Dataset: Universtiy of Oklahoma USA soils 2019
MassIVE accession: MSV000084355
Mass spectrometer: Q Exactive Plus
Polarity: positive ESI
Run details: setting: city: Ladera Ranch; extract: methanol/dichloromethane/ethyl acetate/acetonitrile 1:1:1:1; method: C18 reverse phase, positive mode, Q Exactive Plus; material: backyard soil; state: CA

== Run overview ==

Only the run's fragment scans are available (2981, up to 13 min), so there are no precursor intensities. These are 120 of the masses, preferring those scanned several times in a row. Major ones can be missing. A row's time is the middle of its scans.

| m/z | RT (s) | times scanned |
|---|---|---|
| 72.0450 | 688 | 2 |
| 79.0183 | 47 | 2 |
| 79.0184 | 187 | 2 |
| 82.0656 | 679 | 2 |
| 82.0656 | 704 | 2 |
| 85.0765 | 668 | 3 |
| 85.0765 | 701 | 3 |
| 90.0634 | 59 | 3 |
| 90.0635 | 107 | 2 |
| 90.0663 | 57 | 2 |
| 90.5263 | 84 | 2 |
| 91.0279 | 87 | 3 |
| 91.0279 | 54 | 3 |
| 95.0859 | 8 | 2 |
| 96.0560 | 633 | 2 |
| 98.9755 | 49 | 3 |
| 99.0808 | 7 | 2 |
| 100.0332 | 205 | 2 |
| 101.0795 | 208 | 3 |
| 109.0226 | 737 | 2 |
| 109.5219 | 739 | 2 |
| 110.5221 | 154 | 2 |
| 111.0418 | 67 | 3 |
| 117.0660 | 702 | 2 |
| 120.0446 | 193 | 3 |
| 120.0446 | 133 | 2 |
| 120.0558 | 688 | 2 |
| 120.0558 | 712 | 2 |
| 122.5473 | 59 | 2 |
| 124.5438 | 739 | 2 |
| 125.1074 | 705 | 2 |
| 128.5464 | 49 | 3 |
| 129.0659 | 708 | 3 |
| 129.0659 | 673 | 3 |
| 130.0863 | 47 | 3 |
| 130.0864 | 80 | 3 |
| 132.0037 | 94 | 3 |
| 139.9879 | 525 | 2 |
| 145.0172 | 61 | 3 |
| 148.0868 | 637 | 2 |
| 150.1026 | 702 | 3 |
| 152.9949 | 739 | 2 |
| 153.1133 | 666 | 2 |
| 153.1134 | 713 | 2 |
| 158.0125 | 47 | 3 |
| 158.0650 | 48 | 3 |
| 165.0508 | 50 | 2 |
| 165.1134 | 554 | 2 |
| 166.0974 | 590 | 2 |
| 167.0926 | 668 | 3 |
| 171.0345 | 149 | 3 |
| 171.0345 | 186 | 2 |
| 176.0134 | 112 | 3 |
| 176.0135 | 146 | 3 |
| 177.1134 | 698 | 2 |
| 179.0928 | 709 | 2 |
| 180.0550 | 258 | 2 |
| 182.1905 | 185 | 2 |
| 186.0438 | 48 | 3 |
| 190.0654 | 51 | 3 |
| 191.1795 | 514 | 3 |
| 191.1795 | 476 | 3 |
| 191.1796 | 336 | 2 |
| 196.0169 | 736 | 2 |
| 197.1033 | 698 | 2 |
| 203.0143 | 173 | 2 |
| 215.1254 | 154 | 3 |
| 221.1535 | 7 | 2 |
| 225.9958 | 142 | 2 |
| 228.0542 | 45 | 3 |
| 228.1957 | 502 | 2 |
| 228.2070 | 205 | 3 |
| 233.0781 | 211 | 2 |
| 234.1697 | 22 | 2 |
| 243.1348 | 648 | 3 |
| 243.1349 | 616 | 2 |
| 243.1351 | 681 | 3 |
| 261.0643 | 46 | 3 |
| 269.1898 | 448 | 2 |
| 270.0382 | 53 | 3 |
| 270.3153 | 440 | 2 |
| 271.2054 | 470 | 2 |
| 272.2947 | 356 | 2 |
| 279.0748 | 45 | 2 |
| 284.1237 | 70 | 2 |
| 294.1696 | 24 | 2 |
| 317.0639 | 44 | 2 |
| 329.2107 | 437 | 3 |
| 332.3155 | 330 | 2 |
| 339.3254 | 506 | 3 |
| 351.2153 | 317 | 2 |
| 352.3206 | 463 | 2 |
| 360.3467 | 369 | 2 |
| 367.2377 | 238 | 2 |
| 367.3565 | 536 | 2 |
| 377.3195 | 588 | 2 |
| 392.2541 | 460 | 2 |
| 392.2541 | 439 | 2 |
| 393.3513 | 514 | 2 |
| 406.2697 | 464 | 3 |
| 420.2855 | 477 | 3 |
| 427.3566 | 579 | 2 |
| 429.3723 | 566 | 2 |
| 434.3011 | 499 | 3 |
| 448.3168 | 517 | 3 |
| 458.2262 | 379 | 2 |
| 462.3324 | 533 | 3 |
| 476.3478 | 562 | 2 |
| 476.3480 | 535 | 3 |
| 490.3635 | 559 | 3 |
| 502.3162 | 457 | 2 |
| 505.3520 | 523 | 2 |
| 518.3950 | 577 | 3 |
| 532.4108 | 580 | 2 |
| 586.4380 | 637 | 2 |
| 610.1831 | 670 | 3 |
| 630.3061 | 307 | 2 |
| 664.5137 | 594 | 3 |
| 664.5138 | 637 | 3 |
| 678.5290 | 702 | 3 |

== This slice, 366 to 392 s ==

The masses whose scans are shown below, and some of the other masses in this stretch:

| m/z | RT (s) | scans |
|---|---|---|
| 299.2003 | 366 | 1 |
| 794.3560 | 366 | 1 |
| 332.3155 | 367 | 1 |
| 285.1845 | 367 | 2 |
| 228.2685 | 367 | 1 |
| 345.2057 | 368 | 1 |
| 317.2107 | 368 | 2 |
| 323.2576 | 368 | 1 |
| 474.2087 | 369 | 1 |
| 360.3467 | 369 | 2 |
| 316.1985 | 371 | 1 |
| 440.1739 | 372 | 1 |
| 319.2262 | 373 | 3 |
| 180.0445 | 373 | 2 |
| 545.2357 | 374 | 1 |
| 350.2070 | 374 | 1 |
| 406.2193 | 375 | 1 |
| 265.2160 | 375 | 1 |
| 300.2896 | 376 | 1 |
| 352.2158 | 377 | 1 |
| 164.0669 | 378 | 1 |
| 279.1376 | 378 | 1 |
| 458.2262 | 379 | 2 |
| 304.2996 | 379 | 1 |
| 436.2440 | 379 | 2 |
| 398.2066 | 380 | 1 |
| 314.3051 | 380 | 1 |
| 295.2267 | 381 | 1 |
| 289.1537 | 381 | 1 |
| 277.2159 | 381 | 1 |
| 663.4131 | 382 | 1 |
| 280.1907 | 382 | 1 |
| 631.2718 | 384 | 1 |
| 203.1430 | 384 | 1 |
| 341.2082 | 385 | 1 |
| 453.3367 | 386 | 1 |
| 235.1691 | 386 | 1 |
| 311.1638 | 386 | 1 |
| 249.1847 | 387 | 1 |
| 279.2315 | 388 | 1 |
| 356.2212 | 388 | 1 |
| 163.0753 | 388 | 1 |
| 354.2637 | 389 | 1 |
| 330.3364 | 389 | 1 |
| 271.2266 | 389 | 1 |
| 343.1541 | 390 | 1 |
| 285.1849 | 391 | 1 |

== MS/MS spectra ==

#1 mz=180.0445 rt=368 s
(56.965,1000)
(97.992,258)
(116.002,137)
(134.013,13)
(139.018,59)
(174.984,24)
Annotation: Probably not a sample metabolite as such: calcium adduct ion, CaC6H10N3O+. Confidence 0.59.

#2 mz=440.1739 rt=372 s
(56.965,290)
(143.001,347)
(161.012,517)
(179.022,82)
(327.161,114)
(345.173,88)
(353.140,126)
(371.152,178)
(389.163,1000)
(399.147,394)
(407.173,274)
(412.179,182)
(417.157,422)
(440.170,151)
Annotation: Losses from the precursor: CO to 412.179.

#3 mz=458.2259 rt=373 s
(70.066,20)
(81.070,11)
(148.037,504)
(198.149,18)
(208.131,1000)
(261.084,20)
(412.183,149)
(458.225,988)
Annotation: Losses from the precursor: C2H6O to 412.183. Formula candidates: C22H33N3NaO6+, score 0.21.

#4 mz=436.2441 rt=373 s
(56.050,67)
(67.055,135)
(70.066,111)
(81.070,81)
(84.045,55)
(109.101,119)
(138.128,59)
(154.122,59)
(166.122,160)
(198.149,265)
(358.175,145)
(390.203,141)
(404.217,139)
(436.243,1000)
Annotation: Losses from the precursor: C2H6O to 390.203. Small ions: 138.128 C9H16N+, 109.101 C8H13+, 84.045 C4H6NO+, 81.070 C6H9+, 70.066 C4H8N+, 67.055 C5H7+, 56.050 C3H6N+. Formula candidates: C22H34N3O6+, score 0.50.

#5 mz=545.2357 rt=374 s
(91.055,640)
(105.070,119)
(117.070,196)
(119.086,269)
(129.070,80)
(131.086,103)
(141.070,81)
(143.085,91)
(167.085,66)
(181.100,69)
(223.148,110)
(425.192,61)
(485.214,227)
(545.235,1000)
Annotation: C27H38NaO10+; most likely C27H38O10 as [M+Na]+. No structure assigned. Confidence 0.92.
Peak formulas, by exact mass: 545.235 = C27H38NaO10+ precursor | 485.214 = C25H34NaO8+ (C2H4O2 lost) | 223.148 = C17H19+ | 181.100 = C14H13+ | 167.085 = C13H11+ | 143.085 = C11H11+ | 141.070 = C11H9+ | 131.086 = C10H11+ | 129.070 = C10H9+ | 119.086 = C9H11+ | 117.070 = C9H9+ | 105.070 = C8H9+ | 91.055 = C7H7+

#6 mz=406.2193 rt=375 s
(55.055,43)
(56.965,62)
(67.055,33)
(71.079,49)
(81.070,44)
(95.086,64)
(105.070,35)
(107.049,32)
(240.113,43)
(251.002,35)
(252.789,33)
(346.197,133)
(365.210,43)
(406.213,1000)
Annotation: Small ions: 107.049 C7H7O+, 105.070 C8H9+, 95.086 C7H11+, 81.070 C6H9+, 67.055 C5H7+, 55.055 C4H7+.

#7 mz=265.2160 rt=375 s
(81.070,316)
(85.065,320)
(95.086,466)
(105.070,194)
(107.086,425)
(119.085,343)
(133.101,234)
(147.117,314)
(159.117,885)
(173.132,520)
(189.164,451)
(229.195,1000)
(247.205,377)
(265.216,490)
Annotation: The ion is C17H29O2+. Confidence 0.99.
Peak formulas, by exact mass: 265.216 = C17H29O2+ precursor | 229.195 = C17H25+ (2 H2O lost) | 189.164 = C14H21+ (C3H8O2 lost) | 147.117 = C11H15+ (C6H14O2 lost) | 133.101 = C10H13+ (C7H16O2 lost) | 119.085 = C9H11+ (C8H18O2 lost) | 107.086 = C8H11+ (C9H18O2 lost) | 105.070 = C8H9+ (C9H20O2 lost) | 95.086 = C7H11+ (C10H18O2 lost) | 85.065 = C5H9O+ (C12H20O lost) | 81.070 = C6H9+ (C11H20O2 lost)

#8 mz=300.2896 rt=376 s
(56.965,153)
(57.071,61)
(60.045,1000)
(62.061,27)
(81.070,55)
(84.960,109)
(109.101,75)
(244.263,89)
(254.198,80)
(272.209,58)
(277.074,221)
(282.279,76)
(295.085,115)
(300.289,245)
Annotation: The ion is C18H38NO2+. Confidence 0.99.
Chance of each structure for C18H37NO2 [M+H]+: 0.20 Pachastrissamine, CCCCCCCCCCCCCCC1OCC(N)C1O | 0.80 none of these
Peak formulas, by exact mass: 300.289 = C18H38NO2+ precursor | 282.279 = C18H36NO+ (H2O lost) | 109.101 = C8H13+ | 81.070 = C6H9+ | 60.045 = C2H6NO+ | 57.071 = C4H9+

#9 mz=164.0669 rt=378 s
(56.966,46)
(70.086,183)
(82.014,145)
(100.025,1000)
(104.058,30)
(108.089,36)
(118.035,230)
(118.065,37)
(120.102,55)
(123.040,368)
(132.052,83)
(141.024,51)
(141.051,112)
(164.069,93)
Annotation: Probably not a sample metabolite as such: magnesium adduct ion, MgC6H10N3O+. Confidence 0.56.

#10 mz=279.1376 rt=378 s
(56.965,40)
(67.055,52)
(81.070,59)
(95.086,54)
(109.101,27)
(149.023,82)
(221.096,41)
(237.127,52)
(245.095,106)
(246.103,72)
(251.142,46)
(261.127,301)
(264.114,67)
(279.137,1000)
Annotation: The ion is C19H19O2+. Confidence 1.00.
Peak formulas, by exact mass: 279.137 = C19H19O2+ precursor | 264.114 = C18H16O2+• | 261.127 = C19H17O+ (H2O lost) | 251.142 = C18H19O+ (CO lost) | 237.127 = C17H17O+ (C2H2O lost) | 221.096 = C16H13O+ (C3H6O lost) | 109.101 = C8H13+ (C11H6O2 lost) | 95.086 = C7H11+ (C12H8O2 lost) | 81.070 = C6H9+ (C13H10O2 lost) | 67.055 = C5H7+

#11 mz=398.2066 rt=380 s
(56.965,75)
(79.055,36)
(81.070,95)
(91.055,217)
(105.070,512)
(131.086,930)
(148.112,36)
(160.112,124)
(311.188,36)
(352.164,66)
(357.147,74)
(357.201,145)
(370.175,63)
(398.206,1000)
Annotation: Ion formula probably C22H28N3O4+. Confidence 0.53.
Peak formulas, by exact mass: 398.206 = C22H28N3O4+ precursor | 160.112 = C11H14N+ | 131.086 = C10H11+ | 105.070 = C8H9+ | 91.055 = C7H7+ | 81.070 = C6H9+

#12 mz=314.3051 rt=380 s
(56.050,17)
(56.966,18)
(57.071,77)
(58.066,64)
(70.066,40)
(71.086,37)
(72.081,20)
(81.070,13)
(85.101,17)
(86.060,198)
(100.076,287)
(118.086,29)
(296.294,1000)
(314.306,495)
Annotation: C19H40NO2+; most likely C19H39NO2 as [M+H]+. No structure assigned. Confidence 0.87.
Peak formulas, by exact mass: 314.306 = C19H40NO2+ precursor | 296.294 = C19H38NO+ (H2O lost) | 100.076 = C5H10NO+ | 86.060 = C4H8NO+ | 58.066 = C3H8N+ | 57.071 = C4H9+

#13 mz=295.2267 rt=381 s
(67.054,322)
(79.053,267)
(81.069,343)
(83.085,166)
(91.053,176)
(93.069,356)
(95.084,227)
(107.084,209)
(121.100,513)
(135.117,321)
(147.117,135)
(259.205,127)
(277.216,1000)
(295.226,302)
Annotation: The ion is C18H31O3+. This scan alone may not settle the call. Confidence 0.98.
Peak formulas, by exact mass: 295.226 = C18H31O3+ precursor | 277.216 = C18H29O2+ (H2O lost) | 259.205 = C18H27O+ (2 H2O lost) | 147.117 = C11H15+ (C7H16O3 lost) | 135.117 = C10H15+ (C8H16O3 lost) | 81.069 = C6H9+ | 79.053 = C6H7+ | 67.054 = C5H7+

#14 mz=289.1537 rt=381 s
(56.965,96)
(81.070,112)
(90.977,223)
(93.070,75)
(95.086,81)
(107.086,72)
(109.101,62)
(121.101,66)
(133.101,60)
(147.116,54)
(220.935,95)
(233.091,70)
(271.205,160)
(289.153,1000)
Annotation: The ion is C12H27NaO4P+. Confidence 0.97. Likely class: Organic phosphoric acids and derivatives. This ion alone may not settle the call.
Peak formulas, by exact mass: 289.153 = C12H27NaO4P+ precursor | 233.091 = C8H19NaO4P+ (C4H8 lost) | 147.116 = C11H15+ | 133.101 = C10H13+ | 121.101 = C9H13+ | 109.101 = C8H13+ | 107.086 = C8H11+ | 95.086 = C7H11+ | 93.070 = C7H9+ | 81.070 = C6H9+

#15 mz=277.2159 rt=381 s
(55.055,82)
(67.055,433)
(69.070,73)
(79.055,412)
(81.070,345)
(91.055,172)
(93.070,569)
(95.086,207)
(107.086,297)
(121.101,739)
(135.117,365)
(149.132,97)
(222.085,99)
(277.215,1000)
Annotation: The ion is C18H29O2+. Confidence 1.00. Likely class: Fatty Acyls.
Peak formulas, by exact mass: 277.215 = C18H29O2+ precursor | 149.132 = C11H17+ (C7H12O2 lost) | 135.117 = C10H15+ (C8H14O2 lost) | 121.101 = C9H13+ (C9H16O2 lost) | 107.086 = C8H11+ (C10H18O2 lost) | 95.086 = C7H11+ (C11H18O2 lost) | 93.070 = C7H9+ (C11H20O2 lost) | 91.055 = C7H7+ (C11H22O2 lost) | 81.070 = C6H9+ (C12H20O2 lost) | 79.055 = C6H7+ (C12H22O2 lost) | 69.070 = C5H9+ | 67.055 = C5H7+ | 55.055 = C4H7+

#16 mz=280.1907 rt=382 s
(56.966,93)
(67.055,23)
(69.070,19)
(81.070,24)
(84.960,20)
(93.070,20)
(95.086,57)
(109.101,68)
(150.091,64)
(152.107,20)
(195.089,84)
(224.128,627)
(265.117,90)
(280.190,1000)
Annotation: C16H26NO3+; most likely C16H25NO3 as [M+H]+. No structure assigned. Confidence 0.91.
Peak formulas, by exact mass: 280.190 = C16H26NO3+ precursor | 224.128 = C12H18NO3+ (C4H8 lost) | 195.089 = C10H13NO3+• | 150.091 = C9H12NO+ (C7H14O2 lost) | 109.101 = C8H13+ (C8H13NO3 lost) | 95.086 = C7H11+ (C9H15NO3 lost)

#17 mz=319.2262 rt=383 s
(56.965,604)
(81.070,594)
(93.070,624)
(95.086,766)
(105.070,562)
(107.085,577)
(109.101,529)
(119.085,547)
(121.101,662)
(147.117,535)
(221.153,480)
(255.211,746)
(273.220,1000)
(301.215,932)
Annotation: Losses from the precursor: CH2O2 to 273.220, CH2O2 + H2O to 255.211. Small ions: 147.117 C11H15+, 121.101 C9H13+, 119.085 C9H11+, 109.101 C8H13+, 107.085 C8H11+, 105.070 C8H9+, 95.086 C7H11+, 93.070 C7H9+, 81.070 C6H9+.

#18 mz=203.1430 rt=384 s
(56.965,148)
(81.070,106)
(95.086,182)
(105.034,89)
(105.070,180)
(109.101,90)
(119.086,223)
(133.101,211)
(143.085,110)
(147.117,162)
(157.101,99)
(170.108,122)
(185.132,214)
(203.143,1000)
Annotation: The ion is C14H19O+. Confidence 1.00.
Peak formulas, by exact mass: 203.143 = C14H19O+ precursor | 185.132 = C14H17+ (H2O lost) | 170.108 = C13H14+• | 157.101 = C12H13+ (C2H6O lost) | 147.117 = C11H15+ (C3H4O lost) | 143.085 = C11H11+ (C3H8O lost) | 133.101 = C10H13+ (C4H6O lost) | 119.086 = C9H11+ (C5H8O lost) | 109.101 = C8H13+ (C6H6O lost) | 105.070 = C8H9+ (C6H10O lost) | 105.034 = C7H5O+ (C7H14 lost) | 95.086 = C7H11+ (C7H8O lost) | 81.070 = C6H9+ (C8H10O lost)

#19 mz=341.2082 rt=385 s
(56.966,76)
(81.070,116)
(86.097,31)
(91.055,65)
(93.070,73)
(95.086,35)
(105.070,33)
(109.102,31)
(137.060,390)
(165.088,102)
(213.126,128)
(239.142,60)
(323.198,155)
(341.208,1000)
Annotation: Ion formula probably C20H30NaO3+. Confidence 0.85.
Peak formulas, by exact mass: 341.208 = C20H30NaO3+ precursor | 323.198 = C20H28NaO2+ (H2O lost) | 239.142 = C17H19O+ | 213.126 = C13H18NaO+ (C7H12O2 lost) | 165.088 = C8H14NaO2+ (C12H16O lost) | 137.060 = C8H9O2+ | 109.102 = C8H13+ | 105.070 = C8H9+ | 95.086 = C7H11+ | 93.070 = C7H9+ | 91.055 = C7H7+ | 81.070 = C6H9+

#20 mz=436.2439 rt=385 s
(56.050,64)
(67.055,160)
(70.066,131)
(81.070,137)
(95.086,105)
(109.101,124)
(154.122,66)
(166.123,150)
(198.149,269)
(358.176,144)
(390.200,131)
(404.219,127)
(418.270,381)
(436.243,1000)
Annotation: Losses from the precursor: CH4O to 404.219. Small ions: 166.123 C10H16NO+, 109.101 C8H13+, 95.086 C7H11+, 81.070 C6H9+, 70.066 C4H8N+, 67.055 C5H7+, 56.050 C3H6N+.

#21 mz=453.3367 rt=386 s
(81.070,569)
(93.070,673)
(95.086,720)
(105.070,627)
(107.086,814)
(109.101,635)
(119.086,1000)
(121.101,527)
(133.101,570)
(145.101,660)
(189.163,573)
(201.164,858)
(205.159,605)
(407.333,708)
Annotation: The ion is C30H45O3+. Confidence 1.00. Likely class: Prenol lipids.
Peak formulas, by exact mass: 407.333 = C29H43O+ (CH2O2 lost) | 205.159 = C14H21O+ | 201.164 = C15H21+ | 145.101 = C11H13+ | 133.101 = C10H13+ | 121.101 = C9H13+ | 119.086 = C9H11+ | 109.101 = C8H13+ | 107.086 = C8H11+ | 105.070 = C8H9+ | 95.086 = C7H11+ | 93.070 = C7H9+ | 81.070 = C6H9+

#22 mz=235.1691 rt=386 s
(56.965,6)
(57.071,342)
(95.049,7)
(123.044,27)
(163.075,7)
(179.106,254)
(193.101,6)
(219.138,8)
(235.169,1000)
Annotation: The ion is C15H23O2+. Confidence 1.00.
Peak formulas, by exact mass: 235.169 = C15H23O2+ precursor | 179.106 = C11H15O2+ (C4H8 lost) | 123.044 = C7H7O2+ (C8H16 lost) | 57.071 = C4H9+ (C11H14O2 lost)

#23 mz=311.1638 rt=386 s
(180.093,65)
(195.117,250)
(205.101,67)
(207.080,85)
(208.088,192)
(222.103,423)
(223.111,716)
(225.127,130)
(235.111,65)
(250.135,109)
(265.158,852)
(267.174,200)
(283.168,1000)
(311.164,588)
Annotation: The ion is C20H23O3+. Confidence 0.97.
Peak formulas, by exact mass: 311.164 = C20H23O3+ precursor | 283.168 = C19H23O2+ (CO lost) | 267.174 = C19H23O+ (CO2 lost) | 265.158 = C19H21O+ (CH2O2 lost) | 250.135 = C18H18O+• | 235.111 = C17H15O+ (C3H8O2 lost) | 225.127 = C16H17O+ (C4H6O2 lost) | 223.111 = C16H15O+ (C4H8O2 lost) | 222.103 = C16H14O+• | 208.088 = C15H12O+• | 207.080 = C15H11O+ (C5H12O2 lost) | 205.101 = C16H13+ (C4H10O3 lost) | 195.117 = C15H15+ (C5H8O3 lost)

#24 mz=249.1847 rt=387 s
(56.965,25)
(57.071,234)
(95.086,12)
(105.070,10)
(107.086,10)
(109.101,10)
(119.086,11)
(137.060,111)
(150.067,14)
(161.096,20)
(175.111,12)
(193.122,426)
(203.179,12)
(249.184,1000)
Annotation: The ion is C16H25O2+. Confidence 1.00.
Peak formulas, by exact mass: 249.184 = C16H25O2+ precursor | 193.122 = C12H17O2+ (C4H8 lost) | 161.096 = C11H13O+ (C5H12O lost) | 137.060 = C8H9O2+ (C8H16 lost) | 57.071 = C4H9+ (C12H16O2 lost)

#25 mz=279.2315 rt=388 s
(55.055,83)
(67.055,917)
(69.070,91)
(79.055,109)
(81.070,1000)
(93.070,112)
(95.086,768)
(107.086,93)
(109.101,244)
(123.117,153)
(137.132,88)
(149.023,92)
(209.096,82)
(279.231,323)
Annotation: The ion is C18H31O2+. Confidence 1.00. Likely class: Fatty Acyls.
Peak formulas, by exact mass: 279.231 = C18H31O2+ precursor | 137.132 = C10H17+ (C8H14O2 lost) | 123.117 = C9H15+ (C9H16O2 lost) | 109.101 = C8H13+ (C10H18O2 lost) | 107.086 = C8H11+ (C10H20O2 lost) | 95.086 = C7H11+ (C11H20O2 lost) | 93.070 = C7H9+ (C11H22O2 lost) | 81.070 = C6H9+ (C12H22O2 lost) | 79.055 = C6H7+ | 69.070 = C5H9+ | 67.055 = C5H7+ | 55.055 = C4H7+

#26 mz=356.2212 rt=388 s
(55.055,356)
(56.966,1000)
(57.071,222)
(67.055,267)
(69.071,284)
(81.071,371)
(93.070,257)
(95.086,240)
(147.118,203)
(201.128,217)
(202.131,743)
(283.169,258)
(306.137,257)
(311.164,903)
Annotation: Losses from the precursor: C2H7N to 311.164. Small ions: 95.086 C7H11+, 93.070 C7H9+, 81.071 C6H9+, 69.071 C5H9+, 67.055 C5H7+.

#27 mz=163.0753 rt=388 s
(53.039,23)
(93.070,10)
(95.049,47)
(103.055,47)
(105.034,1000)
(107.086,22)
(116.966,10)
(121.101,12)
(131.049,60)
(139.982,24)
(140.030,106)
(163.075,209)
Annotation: The ion is C10H11O2+. Confidence 0.94.
Peak formulas, by exact mass: 163.075 = C10H11O2+ precursor | 131.049 = C9H7O+ (CH4O lost) | 105.034 = C7H5O+ (C3H6O lost) | 103.055 = C8H7+ (C2H4O2 lost) | 95.049 = C6H7O+ (C4H4O lost)

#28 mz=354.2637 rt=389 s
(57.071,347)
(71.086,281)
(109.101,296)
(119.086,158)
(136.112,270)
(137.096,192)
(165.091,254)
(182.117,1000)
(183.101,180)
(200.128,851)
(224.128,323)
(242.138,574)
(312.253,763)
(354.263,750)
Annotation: The ion is C20H36NO4+. Confidence 1.00.
Peak formulas, by exact mass: 354.263 = C20H36NO4+ precursor | 312.253 = C18H34NO3+ (C2H2O lost) | 242.138 = C12H20NO4+ (C8H16 lost) | 224.128 = C12H18NO3+ (C8H18O lost) | 200.128 = C10H18NO3+ (C10H18O lost) | 183.101 = C10H15O3+ (C10H21NO lost) | 182.117 = C10H16NO2+ (C10H20O2 lost) | 165.091 = C10H13O2+ (C10H23NO2 lost) | 137.096 = C9H13O+ | 136.112 = C9H14N+ | 119.086 = C9H11+ | 109.101 = C8H13+ | 71.086 = C5H11+ | 57.071 = C4H9+

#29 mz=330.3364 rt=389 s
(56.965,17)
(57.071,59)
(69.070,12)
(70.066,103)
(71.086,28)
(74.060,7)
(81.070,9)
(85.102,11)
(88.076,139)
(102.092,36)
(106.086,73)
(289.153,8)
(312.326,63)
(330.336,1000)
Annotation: The ion is C20H44NO2+. Confidence 1.00.
Peak formulas, by exact mass: 330.336 = C20H44NO2+ precursor | 312.326 = C20H42NO+ (H2O lost) | 85.102 = C6H13+ | 81.070 = C6H9+ | 71.086 = C5H11+ | 69.070 = C5H9+ | 57.071 = C4H9+

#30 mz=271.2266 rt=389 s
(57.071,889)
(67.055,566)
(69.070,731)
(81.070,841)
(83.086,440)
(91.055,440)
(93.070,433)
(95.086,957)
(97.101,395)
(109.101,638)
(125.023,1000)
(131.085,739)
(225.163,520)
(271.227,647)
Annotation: The ion is C16H31O3+. Confidence 0.99.
Peak formulas, by exact mass: 271.227 = C16H31O3+ precursor | 131.085 = C10H11+ | 109.101 = C8H13+ (C8H18O3 lost) | 97.101 = C7H13+ (C9H18O3 lost) | 95.086 = C7H11+ (C9H20O3 lost) | 93.070 = C7H9+ | 91.055 = C7H7+ | 83.086 = C6H11+ (C10H20O3 lost) | 81.070 = C6H9+ (C10H22O3 lost) | 69.070 = C5H9+ | 67.055 = C5H7+ | 57.071 = C4H9+

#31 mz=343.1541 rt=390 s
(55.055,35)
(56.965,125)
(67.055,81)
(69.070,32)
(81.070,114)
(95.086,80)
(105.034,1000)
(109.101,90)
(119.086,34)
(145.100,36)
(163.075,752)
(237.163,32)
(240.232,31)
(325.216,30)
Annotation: The ion is C20H23O5+. Confidence 0.99. Likely class: Benzene and substituted derivatives.
Peak formulas, by exact mass: 163.075 = C10H11O2+ (C10H12O3 lost) | 109.101 = C8H13+ | 105.034 = C7H5O+ | 95.086 = C7H11+ | 81.070 = C6H9+ | 67.055 = C5H7+

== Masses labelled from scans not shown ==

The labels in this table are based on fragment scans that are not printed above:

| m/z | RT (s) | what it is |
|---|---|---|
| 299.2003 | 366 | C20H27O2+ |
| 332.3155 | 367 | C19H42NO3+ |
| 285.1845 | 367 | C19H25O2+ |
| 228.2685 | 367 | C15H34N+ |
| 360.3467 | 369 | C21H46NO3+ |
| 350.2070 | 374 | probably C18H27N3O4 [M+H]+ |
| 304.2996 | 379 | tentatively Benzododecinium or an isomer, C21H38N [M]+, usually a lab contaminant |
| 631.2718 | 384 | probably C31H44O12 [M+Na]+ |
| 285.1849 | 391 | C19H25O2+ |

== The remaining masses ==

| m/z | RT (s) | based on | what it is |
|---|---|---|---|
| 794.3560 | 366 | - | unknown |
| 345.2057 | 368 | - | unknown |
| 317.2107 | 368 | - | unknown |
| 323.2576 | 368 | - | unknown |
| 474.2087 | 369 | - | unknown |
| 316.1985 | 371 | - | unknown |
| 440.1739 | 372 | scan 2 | unknown |
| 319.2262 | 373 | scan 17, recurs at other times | unknown (perhaps background, or a peak's tail) |
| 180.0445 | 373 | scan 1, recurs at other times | probably a calcium adduct ion (perhaps background, or a peak's tail) |
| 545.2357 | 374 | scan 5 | probably C27H38O10 [M+Na]+ |
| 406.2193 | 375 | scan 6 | unknown |
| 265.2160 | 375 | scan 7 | C17H29O2+ |
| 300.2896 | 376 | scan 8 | C18H38NO2+ |
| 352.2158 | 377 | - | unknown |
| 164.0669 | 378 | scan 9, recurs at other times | probably a magnesium adduct ion (perhaps background, or a peak's tail) |
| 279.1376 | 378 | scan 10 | C19H19O2+ |
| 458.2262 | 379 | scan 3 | unknown |
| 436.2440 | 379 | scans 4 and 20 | unknown |
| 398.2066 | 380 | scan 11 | tentatively C22H28N3O4+ |
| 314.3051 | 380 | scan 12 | probably C19H39NO2 [M+H]+ |
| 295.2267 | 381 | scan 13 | probably C18H31O3+ |
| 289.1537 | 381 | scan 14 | probably C12H27NaO4P+ |
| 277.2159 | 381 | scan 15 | C18H29O2+ |
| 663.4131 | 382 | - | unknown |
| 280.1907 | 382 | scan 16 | probably C16H25NO3 [M+H]+ |
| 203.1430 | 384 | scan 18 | C14H19O+ |
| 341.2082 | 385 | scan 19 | tentatively C20H30NaO3+ |
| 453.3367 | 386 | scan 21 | C30H45O3+ |
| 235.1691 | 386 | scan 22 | C15H23O2+ |
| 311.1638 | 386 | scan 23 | C20H23O3+ |
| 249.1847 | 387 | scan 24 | C16H25O2+ |
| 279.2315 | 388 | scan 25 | C18H31O2+ |
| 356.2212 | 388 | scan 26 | unknown |
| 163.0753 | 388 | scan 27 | C10H11O2+ |
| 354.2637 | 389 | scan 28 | C20H36NO4+ |
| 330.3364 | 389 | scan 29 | C20H44NO2+ |
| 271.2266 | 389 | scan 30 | C16H31O3+ |
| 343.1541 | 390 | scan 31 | C20H23O5+ |